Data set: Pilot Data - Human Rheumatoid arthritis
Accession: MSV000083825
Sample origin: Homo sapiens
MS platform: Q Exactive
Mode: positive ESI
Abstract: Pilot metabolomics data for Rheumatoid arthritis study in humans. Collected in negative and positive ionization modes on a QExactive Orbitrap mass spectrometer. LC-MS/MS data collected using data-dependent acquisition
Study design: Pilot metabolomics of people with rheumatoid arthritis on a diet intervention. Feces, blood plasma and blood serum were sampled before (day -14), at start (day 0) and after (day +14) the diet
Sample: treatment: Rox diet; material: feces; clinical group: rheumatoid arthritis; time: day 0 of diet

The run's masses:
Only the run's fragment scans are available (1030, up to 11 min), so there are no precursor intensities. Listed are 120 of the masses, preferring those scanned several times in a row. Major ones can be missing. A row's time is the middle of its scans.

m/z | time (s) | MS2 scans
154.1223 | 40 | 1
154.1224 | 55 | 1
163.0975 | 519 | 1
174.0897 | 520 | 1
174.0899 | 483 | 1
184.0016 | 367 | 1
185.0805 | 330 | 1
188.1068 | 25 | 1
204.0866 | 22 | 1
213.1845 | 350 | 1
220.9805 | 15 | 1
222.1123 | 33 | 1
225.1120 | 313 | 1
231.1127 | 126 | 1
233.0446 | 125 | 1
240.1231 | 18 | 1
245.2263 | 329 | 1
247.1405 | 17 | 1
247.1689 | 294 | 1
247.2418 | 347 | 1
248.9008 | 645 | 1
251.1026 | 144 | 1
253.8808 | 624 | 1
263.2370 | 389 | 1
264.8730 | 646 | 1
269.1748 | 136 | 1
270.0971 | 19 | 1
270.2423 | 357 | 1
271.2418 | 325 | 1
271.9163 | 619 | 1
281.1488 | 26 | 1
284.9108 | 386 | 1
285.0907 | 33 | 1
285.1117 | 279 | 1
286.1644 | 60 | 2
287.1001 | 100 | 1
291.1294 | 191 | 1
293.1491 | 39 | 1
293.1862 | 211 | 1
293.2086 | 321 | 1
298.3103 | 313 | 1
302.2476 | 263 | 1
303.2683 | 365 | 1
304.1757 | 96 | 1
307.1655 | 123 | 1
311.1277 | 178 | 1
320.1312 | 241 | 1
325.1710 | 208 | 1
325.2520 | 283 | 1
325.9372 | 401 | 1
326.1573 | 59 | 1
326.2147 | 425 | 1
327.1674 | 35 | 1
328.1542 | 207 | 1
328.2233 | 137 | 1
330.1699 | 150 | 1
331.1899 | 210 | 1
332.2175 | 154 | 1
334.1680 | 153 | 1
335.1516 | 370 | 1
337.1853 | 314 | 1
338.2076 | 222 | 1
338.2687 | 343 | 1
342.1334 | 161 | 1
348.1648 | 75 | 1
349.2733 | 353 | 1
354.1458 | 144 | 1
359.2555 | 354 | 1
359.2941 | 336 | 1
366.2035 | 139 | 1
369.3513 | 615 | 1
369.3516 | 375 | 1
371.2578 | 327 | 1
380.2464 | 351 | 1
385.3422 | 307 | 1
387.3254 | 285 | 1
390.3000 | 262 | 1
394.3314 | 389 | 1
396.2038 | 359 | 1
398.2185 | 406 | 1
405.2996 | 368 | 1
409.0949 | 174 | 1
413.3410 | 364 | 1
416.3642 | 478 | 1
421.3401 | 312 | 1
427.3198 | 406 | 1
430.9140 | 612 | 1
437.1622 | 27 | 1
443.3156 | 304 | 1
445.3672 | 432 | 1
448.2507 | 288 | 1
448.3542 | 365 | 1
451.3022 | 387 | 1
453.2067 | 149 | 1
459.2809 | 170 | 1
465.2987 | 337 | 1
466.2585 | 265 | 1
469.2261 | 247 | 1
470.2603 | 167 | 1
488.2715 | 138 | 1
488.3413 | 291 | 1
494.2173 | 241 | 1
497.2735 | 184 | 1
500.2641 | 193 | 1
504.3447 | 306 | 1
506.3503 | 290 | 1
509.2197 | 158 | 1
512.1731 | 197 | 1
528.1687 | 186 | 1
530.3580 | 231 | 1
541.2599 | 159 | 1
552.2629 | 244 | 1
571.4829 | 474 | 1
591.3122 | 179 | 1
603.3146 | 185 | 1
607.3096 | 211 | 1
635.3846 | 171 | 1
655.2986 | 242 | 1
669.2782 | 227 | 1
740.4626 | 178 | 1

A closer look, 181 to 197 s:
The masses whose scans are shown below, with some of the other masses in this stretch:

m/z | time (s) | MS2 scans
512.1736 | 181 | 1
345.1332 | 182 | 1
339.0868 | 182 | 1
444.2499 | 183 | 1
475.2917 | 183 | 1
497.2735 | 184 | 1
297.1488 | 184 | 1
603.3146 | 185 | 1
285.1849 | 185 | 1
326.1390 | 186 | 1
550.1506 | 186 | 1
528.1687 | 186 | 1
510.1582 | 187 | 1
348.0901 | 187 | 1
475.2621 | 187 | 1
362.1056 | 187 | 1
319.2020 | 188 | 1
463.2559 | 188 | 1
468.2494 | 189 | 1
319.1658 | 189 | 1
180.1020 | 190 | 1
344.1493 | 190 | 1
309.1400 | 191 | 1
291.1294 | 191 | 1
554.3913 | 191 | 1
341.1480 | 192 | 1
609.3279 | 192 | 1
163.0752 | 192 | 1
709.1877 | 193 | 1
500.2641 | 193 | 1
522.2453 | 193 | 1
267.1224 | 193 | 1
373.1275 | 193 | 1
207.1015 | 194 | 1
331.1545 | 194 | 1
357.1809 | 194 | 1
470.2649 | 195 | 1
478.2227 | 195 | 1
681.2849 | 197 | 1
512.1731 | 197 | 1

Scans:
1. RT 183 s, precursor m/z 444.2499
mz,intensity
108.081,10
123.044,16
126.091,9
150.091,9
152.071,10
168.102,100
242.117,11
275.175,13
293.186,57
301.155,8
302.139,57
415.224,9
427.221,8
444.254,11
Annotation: Ion formula probably C24H34N3O5+.
Peaks:
444.254 = C24H34N3O5+ (precursor)
427.221 = C24H31N2O5+ (NH3 lost)
415.224 = C23H31N2O5+ (CH3N lost)
302.139 = C17H20NO4+ (C7H14N2O lost)
301.155 = C17H21N2O3+ (C7H13NO2 lost)
293.186 = C16H25N2O3+ (C8H9NO2 lost)
275.175 = C16H23N2O2+ (C8H11NO3 lost)
242.117 = C15H16NO2+
168.102 = C9H14NO2+
152.071 = C8H10NO2+
150.091 = C9H12NO+
126.091 = C7H12NO+
123.044 = C7H7O2+
108.081 = C7H10N+

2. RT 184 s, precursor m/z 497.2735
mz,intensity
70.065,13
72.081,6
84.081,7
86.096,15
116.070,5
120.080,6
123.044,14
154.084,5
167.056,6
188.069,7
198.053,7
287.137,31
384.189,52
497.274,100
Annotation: Likely formula C25H38N4O5 ([M+Na]+, ion C25H38N4NaO5+). Likely class: Polypeptides.
Ranked candidates for C25H38N4O5 [M+Na]+:
CCC(C)C(NC(=O)C1CCCN1C(=O)C(Cc1ccccc1)NC(=O)C(N)C(C)C)C(=O)O (in silico) (0.07)
CC(C)CC(NC(=O)C1CCCN1C(=O)C(Cc1ccccc1)NC(=O)C(N)C(C)C)C(=O)O (in silico) (0.06)
other (0.87)
Peaks:
497.274 = C25H38N4NaO5+ (precursor)
384.189 = C19H27N3NaO4+ (C6H11NO lost)
287.137 = C14H20N2NaO3+
198.053 = C10H9NNaO2+
188.069 = C9H11NNaO2+
167.056 = C6H7N4O2+
154.084 = C6H13NNaO2+
123.044 = C7H7O2+
120.080 = C8H10N+
116.070 = C5H10NO2+
86.096 = C5H12N+
84.081 = C5H10N+
72.081 = C4H10N+
70.065 = C4H8N+

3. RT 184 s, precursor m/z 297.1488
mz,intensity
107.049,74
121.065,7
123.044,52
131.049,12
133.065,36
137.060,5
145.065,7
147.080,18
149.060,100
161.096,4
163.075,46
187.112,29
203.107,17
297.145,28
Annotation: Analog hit: Knemolic acid C | O=C(O)c1c(O)cccc1CCCCCCc1ccccc1 | [M+H-H2O]+ | delta +15.9949 | +O. That gives C19H21O3+. Treat the relationship as a lead only.
Peaks:
297.145 = C19H21O3+ (precursor)
203.107 = C13H15O2+ (C6H6O lost)
163.075 = C10H11O2+ (C9H10O lost)
161.096 = C11H13O+ (C8H8O2 lost)
149.060 = C9H9O2+ (C10H12O lost)
147.080 = C10H11O+ (C9H10O2 lost)
145.065 = C10H9O+ (C9H12O2 lost)
137.060 = C8H9O2+ (C11H12O lost)
133.065 = C9H9O+ (C10H12O2 lost)
131.049 = C9H7O+ (C10H14O2 lost)
123.044 = C7H7O2+ (C12H14O lost)
121.065 = C8H9O+ (C11H12O2 lost)
107.049 = C7H7O+ (C12H14O2 lost)

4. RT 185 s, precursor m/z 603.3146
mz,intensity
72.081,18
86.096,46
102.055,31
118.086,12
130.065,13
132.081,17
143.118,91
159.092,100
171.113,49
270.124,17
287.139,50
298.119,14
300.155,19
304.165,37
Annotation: [M+H]+ of C29H42N6O8; a weak lead is CC(C)CC(NC(=O)C(CCC(=O)O)NC(=O)CN)C(=O)NC(C(=O)NC(Cc1c[nH]c2ccccc12)C(=O)O)C(C)C or something close to it.
Peaks:
304.165 = C16H22N3O3+
300.155 = C13H22N3O5+
298.119 = C16H16N3O3+
287.139 = C16H19N2O3+
270.124 = C15H16N3O2+
171.113 = C8H15N2O2+
159.092 = C10H11N2+
143.118 = C7H15N2O+
132.081 = C9H10N+
130.065 = C9H8N+
118.086 = C5H12NO2+
102.055 = C4H8NO2+
86.096 = C5H12N+
72.081 = C4H10N+

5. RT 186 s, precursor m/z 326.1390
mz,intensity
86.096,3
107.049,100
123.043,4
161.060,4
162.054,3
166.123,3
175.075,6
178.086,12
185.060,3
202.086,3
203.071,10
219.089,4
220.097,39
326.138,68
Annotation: Ion formula probably C19H20NO4+.
Peaks:
326.138 = C19H20NO4+ (precursor)
220.097 = C12H14NO3+ (C7H6O lost)
203.071 = C12H11O3+ (C7H9NO lost)
178.086 = C10H12NO2+ (C9H8O2 lost)
175.075 = C11H11O2+ (C8H9NO2 lost)
123.043 = C7H7O2+
107.049 = C7H7O+

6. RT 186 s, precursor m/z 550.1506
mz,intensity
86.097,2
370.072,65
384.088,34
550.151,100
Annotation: Formula candidates: C32H24NO8+ 0.15. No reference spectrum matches.

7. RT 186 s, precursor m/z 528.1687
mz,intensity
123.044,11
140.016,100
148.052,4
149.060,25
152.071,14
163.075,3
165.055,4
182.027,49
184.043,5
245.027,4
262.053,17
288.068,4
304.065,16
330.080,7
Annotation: Formula candidates: C27H30NO8S+ 0.79. If right, neutral C27H29NO8S, [M+H]+. If C27H30NO8S+: assigned product ions: 330.080 C17H16NO4S+, 304.065 C15H14NO4S+, 262.053 C13H12NO3S+, 184.043 C8H10NO2S+, 182.027 C8H8NO2S+, 165.055 C9H9O3+, 152.071 C8H10NO2+, 149.060 C9H9O2+, 140.016 C6H6NOS+, 123.044 C7H7O2+. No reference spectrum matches.

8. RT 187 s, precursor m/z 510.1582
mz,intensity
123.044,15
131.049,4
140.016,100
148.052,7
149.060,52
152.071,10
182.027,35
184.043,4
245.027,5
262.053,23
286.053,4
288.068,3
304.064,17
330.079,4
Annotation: Formula candidates: C27H28NO7S+ 0.61. If right, neutral C27H27NO7S, [M+H]+. If C27H28NO7S+: fragment formulas: 304.064 C15H14NO4S+, 262.053 C13H12NO3S+, 245.027 C13H9O3S+, 182.027 C8H8NO2S+, 152.071 C8H10NO2+, 149.060 C9H9O2+, 140.016 C6H6NOS+, 123.044 C7H7O2+. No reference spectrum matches.

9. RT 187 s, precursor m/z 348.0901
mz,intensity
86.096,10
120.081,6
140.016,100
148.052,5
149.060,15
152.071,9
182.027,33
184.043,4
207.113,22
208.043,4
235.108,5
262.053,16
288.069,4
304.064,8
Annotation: Formula candidates: C17H18NO5S+ 0.55. If right, neutral C17H17NO5S, [M+H]+. If C17H18NO5S+: assigned product ions: 304.064 C15H14NO4S+, 262.053 C13H12NO3S+, 208.043 C10H10NO2S+, 184.043 C8H10NO2S+, 182.027 C8H8NO2S+, 152.071 C8H10NO2+, 149.060 C9H9O2+, 140.016 C6H6NOS+, 120.081 C8H10N+, 86.096 C5H12N+. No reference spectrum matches.

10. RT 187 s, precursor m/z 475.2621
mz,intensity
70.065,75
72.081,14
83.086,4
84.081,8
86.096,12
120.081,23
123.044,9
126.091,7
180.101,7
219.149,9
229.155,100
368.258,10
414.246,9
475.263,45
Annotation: Formula candidates: C26H39N2O4S+ 0.65. If right, neutral C26H38N2O4S, [M+H]+. If C26H39N2O4S+: fragment formulas: 414.246 C25H36NO2S+, 368.258 C24H34NO2+, 229.155 C11H21N2O3+, 219.149 C13H19N2O+, 180.101 C10H14NO2+, 126.091 C7H12NO+, 123.044 C7H7O2+, 120.081 C8H10N+, 86.096 C5H12N+, 84.081 C5H10N+, 83.086 C6H11+, 72.081 C4H10N+, 70.065 C4H8N+. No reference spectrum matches.

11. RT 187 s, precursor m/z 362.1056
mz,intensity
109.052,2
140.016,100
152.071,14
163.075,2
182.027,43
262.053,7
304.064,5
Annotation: Ion C18H20NO5S+; neutral C18H19NO5S, RDBE 10; structure open.
Peaks:
304.064 = C15H14NO4S+ (C3H6O lost)
262.053 = C13H12NO3S+ (C5H8O2 lost)
182.027 = C8H8NO2S+ (C10H12O3 lost)
152.071 = C8H10NO2+
140.016 = C6H6NOS+

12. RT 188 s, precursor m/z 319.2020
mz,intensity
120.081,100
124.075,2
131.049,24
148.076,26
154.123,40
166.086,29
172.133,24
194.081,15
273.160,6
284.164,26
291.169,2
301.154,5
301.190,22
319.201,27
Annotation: Level 4: C18H26N2O3 | [M+H]+.
Peaks:
319.201 = C18H27N2O3+ (precursor)
301.190 = C18H25N2O2+ (H2O lost)
284.164 = C18H22NO2+ (H2O + NH3 lost)
273.160 = C16H21N2O2+ (C2H6O lost)
194.081 = C10H12NO3+ (C8H15N lost)
172.133 = C9H18NO2+ (C9H9NO lost)
166.086 = C9H12NO2+ (C9H15NO lost)
154.123 = C9H16NO+ (C9H11NO2 lost)
148.076 = C9H10NO+ (C9H17NO2 lost)
131.049 = C9H7O+ (C9H20N2O2 lost)
120.081 = C8H10N+ (C10H17NO3 lost)

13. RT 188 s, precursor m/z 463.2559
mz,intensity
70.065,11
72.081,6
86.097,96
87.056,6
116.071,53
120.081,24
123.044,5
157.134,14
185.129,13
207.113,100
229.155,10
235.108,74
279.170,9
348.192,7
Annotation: Likely formula C23H34N4O6 ([M+H]+, ion C23H35N4O6+).
Ranked candidates for C23H34N4O6 [M+H]+:
CCC(C)C(NC(=O)C(Cc1ccccc1)NC(=O)C(N)CO)C(=O)N1CCCC1C(=O)O (in silico) (0.07)
CC(C)CC(NC(=O)C(Cc1ccccc1)NC(=O)C(N)CO)C(=O)N1CCCC1C(=O)O (in silico) (0.07)
other (0.86)
Peaks:
348.192 = C18H26N3O4+ (C5H9NO2 lost)
279.170 = C15H23N2O3+ (C8H12N2O3 lost)
235.108 = C12H15N2O3+
229.155 = C11H21N2O3+
207.113 = C11H15N2O2+
185.129 = C9H17N2O2+
157.134 = C8H17N2O+
123.044 = C7H7O2+
120.081 = C8H10N+
116.071 = C5H10NO2+
87.056 = C3H7N2O+
86.097 = C5H12N+
72.081 = C4H10N+
70.065 = C4H8N+

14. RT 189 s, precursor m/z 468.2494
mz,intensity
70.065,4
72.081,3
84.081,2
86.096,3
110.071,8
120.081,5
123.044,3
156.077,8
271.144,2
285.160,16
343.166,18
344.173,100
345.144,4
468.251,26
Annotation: Ion formula probably C26H34N3O5+. A better scan would help confirm this.
Peaks:
468.251 = C26H34N3O5+ (precursor)
344.173 = C19H24N2O4+•
343.166 = C19H23N2O4+ (C7H11NO lost)
285.160 = C17H21N2O2+ (C9H13NO3 lost)
156.077 = C6H10N3O2+
120.081 = C8H10N+
110.071 = C5H8N3+

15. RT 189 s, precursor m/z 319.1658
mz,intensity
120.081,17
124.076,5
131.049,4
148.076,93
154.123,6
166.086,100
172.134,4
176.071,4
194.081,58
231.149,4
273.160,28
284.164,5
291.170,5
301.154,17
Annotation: Likely formula C17H22N2O4 ([M+H]+, ion C17H23N2O4+).
Peaks:
301.154 = C17H21N2O3+ (H2O lost)
291.170 = C16H23N2O3+ (CO lost)
273.160 = C16H21N2O2+ (CH2O2 lost)
231.149 = C14H19N2O+ (C3H4O3 lost)
194.081 = C10H12NO3+ (C7H11NO lost)
166.086 = C9H12NO2+ (C8H11NO2 lost)
154.123 = C9H16NO+ (C8H7NO3 lost)
148.076 = C9H10NO+ (C8H13NO3 lost)
131.049 = C9H7O+ (C8H16N2O3 lost)
124.076 = C7H10NO+ (C10H13NO3 lost)
120.081 = C8H10N+ (C9H13NO4 lost)

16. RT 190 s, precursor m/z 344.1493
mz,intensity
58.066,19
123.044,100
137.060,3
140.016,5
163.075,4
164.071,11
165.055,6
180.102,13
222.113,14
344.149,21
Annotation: Composition C19H22NO5+; not identified further.
Peaks:
344.149 = C19H22NO5+ (precursor)
222.113 = C12H16NO3+ (C7H6O2 lost)
180.102 = C10H14NO2+ (C9H8O3 lost)
165.055 = C9H9O3+ (C10H13NO2 lost)
164.071 = C9H10NO2+ (C10H12O3 lost)
123.044 = C7H7O2+
58.066 = C3H8N+

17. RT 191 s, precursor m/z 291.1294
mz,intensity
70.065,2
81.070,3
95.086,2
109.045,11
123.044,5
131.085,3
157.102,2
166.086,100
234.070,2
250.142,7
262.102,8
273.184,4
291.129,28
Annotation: Composition C19H16FN2+; not identified further. This ion alone may not settle the call. Much of the strong signal is not assigned to this ion.

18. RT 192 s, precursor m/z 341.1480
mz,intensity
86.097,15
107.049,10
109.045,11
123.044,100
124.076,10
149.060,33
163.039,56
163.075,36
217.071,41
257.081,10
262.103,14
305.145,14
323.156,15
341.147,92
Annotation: Comes out with scan 15, and together they fit one molecule, C17H22N2O4, as [M+H]+ there and [M+Na]+ here. So this ion is probably C17H22N2NaO4+.
Peaks:
341.147 = C17H22N2NaO4+ (precursor)
257.081 = C15H13O4+
217.071 = C10H12NNaO3+•
163.075 = C10H11O2+ (C7H11N2NaO2 lost)
163.039 = C9H7O3+ (C8H15N2NaO lost)
149.060 = C9H9O2+ (C8H13N2NaO2 lost)
124.076 = C7H10NO+
123.044 = C7H7O2+
107.049 = C7H7O+
86.097 = C5H12N+

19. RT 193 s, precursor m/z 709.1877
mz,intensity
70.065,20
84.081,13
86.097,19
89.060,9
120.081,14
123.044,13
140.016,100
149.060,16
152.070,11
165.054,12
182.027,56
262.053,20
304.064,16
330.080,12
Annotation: Low-mass fragments fit 123.044 C7H7O2+, 120.081 C8H10N+, 89.060 C4H9O2+, 86.097 C5H12N+, 84.081 C5H10N+, 70.065 C4H8N+. No confident formula. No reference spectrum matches.

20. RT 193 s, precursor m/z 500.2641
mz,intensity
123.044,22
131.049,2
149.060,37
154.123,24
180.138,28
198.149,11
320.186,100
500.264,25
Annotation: The ion is best explained as C28H38NO7+.
Peaks:
500.264 = C28H38NO7+ (precursor)
320.186 = C18H26NO4+ (C10H12O3 lost)
198.149 = C11H20NO2+
180.138 = C11H18NO+
154.123 = C9H16NO+
149.060 = C9H9O2+
123.044 = C7H7O2+

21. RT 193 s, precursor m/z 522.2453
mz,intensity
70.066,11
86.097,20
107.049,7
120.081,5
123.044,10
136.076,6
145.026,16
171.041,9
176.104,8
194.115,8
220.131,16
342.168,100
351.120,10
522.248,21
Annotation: Low-mass fragments fit 136.076 C8H10NO+, 123.044 C7H7O2+, 107.049 C7H7O+, 86.097 C5H12N+, 70.066 C4H8N+. Formula candidates: C28H37NNaO7+ 0.16. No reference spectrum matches.

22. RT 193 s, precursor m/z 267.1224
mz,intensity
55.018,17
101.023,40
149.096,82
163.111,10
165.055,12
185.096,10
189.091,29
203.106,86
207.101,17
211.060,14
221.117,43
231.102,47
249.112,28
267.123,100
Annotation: Ion formula probably C14H19O5+.
Peaks:
267.123 = C14H19O5+ (precursor)
249.112 = C14H17O4+ (H2O lost)
231.102 = C14H15O3+ (2 H2O lost)
221.117 = C13H17O3+ (CH2O2 lost)
211.060 = C10H11O5+ (C4H8 lost)
207.101 = C12H15O3+ (C2H4O2 lost)
203.106 = C13H15O2+ (CH2O2 + H2O lost)
189.091 = C12H13O2+ (C2H6O3 lost)
185.096 = C13H13O+
165.055 = C9H9O3+ (C5H10O2 lost)
163.111 = C11H15O+ (C3H4O4 lost)
149.096 = C10H13O+ (C4H6O4 lost)
101.023 = C4H5O3+ (C10H14O2 lost)
55.018 = C3H3O+

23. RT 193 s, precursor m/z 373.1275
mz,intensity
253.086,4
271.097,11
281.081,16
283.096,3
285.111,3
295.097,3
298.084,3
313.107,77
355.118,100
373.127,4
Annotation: Composition C20H21O7+; not identified further.
Peaks:
373.127 = C20H21O7+ (precursor)
355.118 = C20H19O6+ (H2O lost)
313.107 = C18H17O5+ (C2H4O2 lost)
281.081 = C17H13O4+ (C3H8O3 lost)
271.097 = C16H15O4+ (C4H6O3 lost)
253.086 = C16H13O3+ (C4H8O4 lost)

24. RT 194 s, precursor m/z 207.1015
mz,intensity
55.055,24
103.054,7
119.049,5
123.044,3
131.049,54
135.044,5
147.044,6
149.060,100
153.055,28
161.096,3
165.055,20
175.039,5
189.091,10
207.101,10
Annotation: Composition C12H15O3+; not identified further.
Peaks:
207.101 = C12H15O3+ (precursor)
189.091 = C12H13O2+ (H2O lost)
165.055 = C9H9O3+ (C3H6 lost)
153.055 = C8H9O3+ (C4H6 lost)
149.060 = C9H9O2+ (C3H6O lost)
147.044 = C9H7O2+ (C3H8O lost)
135.044 = C8H7O2+ (C4H8O lost)
131.049 = C9H7O+ (C3H8O2 lost)
119.049 = C8H7O+ (C4H8O2 lost)
103.054 = C8H7+ (C4H8O3 lost)
55.055 = C4H7+ (C8H8O3 lost)

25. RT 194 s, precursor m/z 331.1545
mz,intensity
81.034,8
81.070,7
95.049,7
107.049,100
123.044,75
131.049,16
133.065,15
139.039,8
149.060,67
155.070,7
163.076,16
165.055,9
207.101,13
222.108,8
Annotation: Tentative: 3-Heptanone, 7-(3,4-dihydroxyphenyl)-5-hydroxy-1-(4-hydroxyphenyl)- (C19H22O5, [M+H]+), O=C(CCc1ccc(O)cc1)CC(O)CCc1ccc(O)c(O)c1, or a close isomer. Belongs to Phenylpropanoids and polyketides > Diarylheptanoids.
Peaks:
207.101 = C12H15O3+ (C7H8O2 lost)
165.055 = C9H9O3+ (C10H14O2 lost)
163.076 = C10H11O2+ (C9H12O3 lost)
149.060 = C9H9O2+ (C10H14O3 lost)
133.065 = C9H9O+ (C10H14O4 lost)
131.049 = C9H7O+
123.044 = C7H7O2+
107.049 = C7H7O+
95.049 = C6H7O+

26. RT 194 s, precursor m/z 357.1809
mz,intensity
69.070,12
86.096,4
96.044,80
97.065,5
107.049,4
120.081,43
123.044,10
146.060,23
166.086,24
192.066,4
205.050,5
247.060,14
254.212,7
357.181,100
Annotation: Likely formula C20H24N2O4 ([M+H]+, ion C20H25N2O4+).
Peaks:
357.181 = C20H25N2O4+ (precursor)
205.050 = C11H9O4+ (C9H16N2 lost)
192.066 = C10H10NO3+ (C10H15NO lost)
166.086 = C9H12NO2+ (C11H13NO2 lost)
146.060 = C9H8NO+
123.044 = C7H7O2+
120.081 = C8H10N+
107.049 = C7H7O+
97.065 = C6H9O+
96.044 = C5H6NO+
86.096 = C5H12N+
69.070 = C5H9+

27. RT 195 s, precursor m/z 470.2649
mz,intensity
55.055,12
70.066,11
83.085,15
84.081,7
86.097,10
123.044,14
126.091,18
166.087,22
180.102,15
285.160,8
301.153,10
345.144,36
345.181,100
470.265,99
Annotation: Ion formula probably C26H36N3O5+. Possibly formed in the source.
Peaks:
470.265 = C26H36N3O5+ (precursor)
345.181 = C19H25N2O4+ (C7H11NO lost)
345.144 = C18H21N2O5+ (C8H15N lost)
285.160 = C17H21N2O2+ (C9H15NO3 lost)
180.102 = C10H14NO2+
166.087 = C9H12NO2+
126.091 = C7H12NO+
123.044 = C7H7O2+
86.097 = C5H12N+
84.081 = C5H10N+
83.085 = C6H11+
70.066 = C4H8N+
55.055 = C4H7+

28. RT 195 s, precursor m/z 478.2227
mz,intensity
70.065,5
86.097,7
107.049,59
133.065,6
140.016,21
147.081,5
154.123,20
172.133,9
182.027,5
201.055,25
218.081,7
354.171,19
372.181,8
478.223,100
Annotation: Low-mass fragments fit 172.133 C9H18NO2+, 154.123 C9H16NO+, 107.049 C7H7O+, 86.097 C5H12N+, 70.065 C4H8N+. Formula candidates: C23H37NNaO6S+ 0.08. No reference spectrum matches.

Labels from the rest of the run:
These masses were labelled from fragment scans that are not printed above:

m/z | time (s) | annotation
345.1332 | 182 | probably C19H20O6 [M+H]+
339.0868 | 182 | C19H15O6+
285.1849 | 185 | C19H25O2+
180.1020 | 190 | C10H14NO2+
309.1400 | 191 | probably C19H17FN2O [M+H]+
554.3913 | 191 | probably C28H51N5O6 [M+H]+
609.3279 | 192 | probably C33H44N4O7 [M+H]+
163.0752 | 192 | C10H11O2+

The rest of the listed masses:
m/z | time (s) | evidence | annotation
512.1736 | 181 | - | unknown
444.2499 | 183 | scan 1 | tentatively C24H34N3O5+
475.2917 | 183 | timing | probably [M+H]+ of the molecule that gives 497.2735 (C25H38N4O5)
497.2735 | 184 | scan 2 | probably C25H38N4O5 [M+Na]+
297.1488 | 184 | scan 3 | C19H21O3+
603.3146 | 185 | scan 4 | tentatively CC(C)CC(NC(=O)C(CCC(=O)O)NC(=O)CN)C(=O)NC(C(=O)NC(Cc1c[nH]c2ccccc12)C(=O)O)C(C)C or an isomer, C29H42N6O8 [M+H]+
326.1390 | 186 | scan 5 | tentatively C19H20NO4+
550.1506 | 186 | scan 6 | unknown
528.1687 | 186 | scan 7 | unknown
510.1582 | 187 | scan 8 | unknown
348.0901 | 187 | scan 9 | unknown
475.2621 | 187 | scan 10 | unknown
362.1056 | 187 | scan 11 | C18H20NO5S+
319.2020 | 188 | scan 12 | probably C18H26N2O3 [M+H]+
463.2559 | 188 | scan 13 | probably C23H34N4O6 [M+H]+
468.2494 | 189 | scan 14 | tentatively C26H34N3O5+
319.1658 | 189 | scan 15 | probably C17H22N2O4 [M+H]+
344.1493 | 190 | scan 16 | C19H22NO5+
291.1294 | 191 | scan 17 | probably C19H16FN2+ (the spectrum may be mixed)
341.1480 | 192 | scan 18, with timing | probably [M+Na]+ of the molecule that gives 319.1658 (C17H22N2O4)
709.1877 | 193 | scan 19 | unknown
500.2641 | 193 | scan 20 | C28H38NO7+
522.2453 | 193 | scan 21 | unknown
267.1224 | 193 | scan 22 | tentatively C14H19O5+
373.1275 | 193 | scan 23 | C20H21O7+
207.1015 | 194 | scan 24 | C12H15O3+
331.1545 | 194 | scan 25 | tentatively 3-Heptanone, 7-(3,4-dihydroxyphenyl)-5-hydroxy-1-(4-hydroxyphenyl)- or an isomer, C19H22O5 [M+H]+
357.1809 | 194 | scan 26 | probably C20H24N2O4 [M+H]+
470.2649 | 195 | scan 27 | tentatively C26H36N3O5+
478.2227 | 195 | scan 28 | unknown
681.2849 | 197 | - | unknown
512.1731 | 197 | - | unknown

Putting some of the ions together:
- At 184 s, 2 masses probably come from one molecule, C25H38N4O5: 497.2735 [M+Na]+ and 475.2917 [M+H]+.
- At 189 s, 2 masses probably come from one molecule, C17H22N2O4: 319.1658 [M+H]+ and 341.1480 [M+Na]+.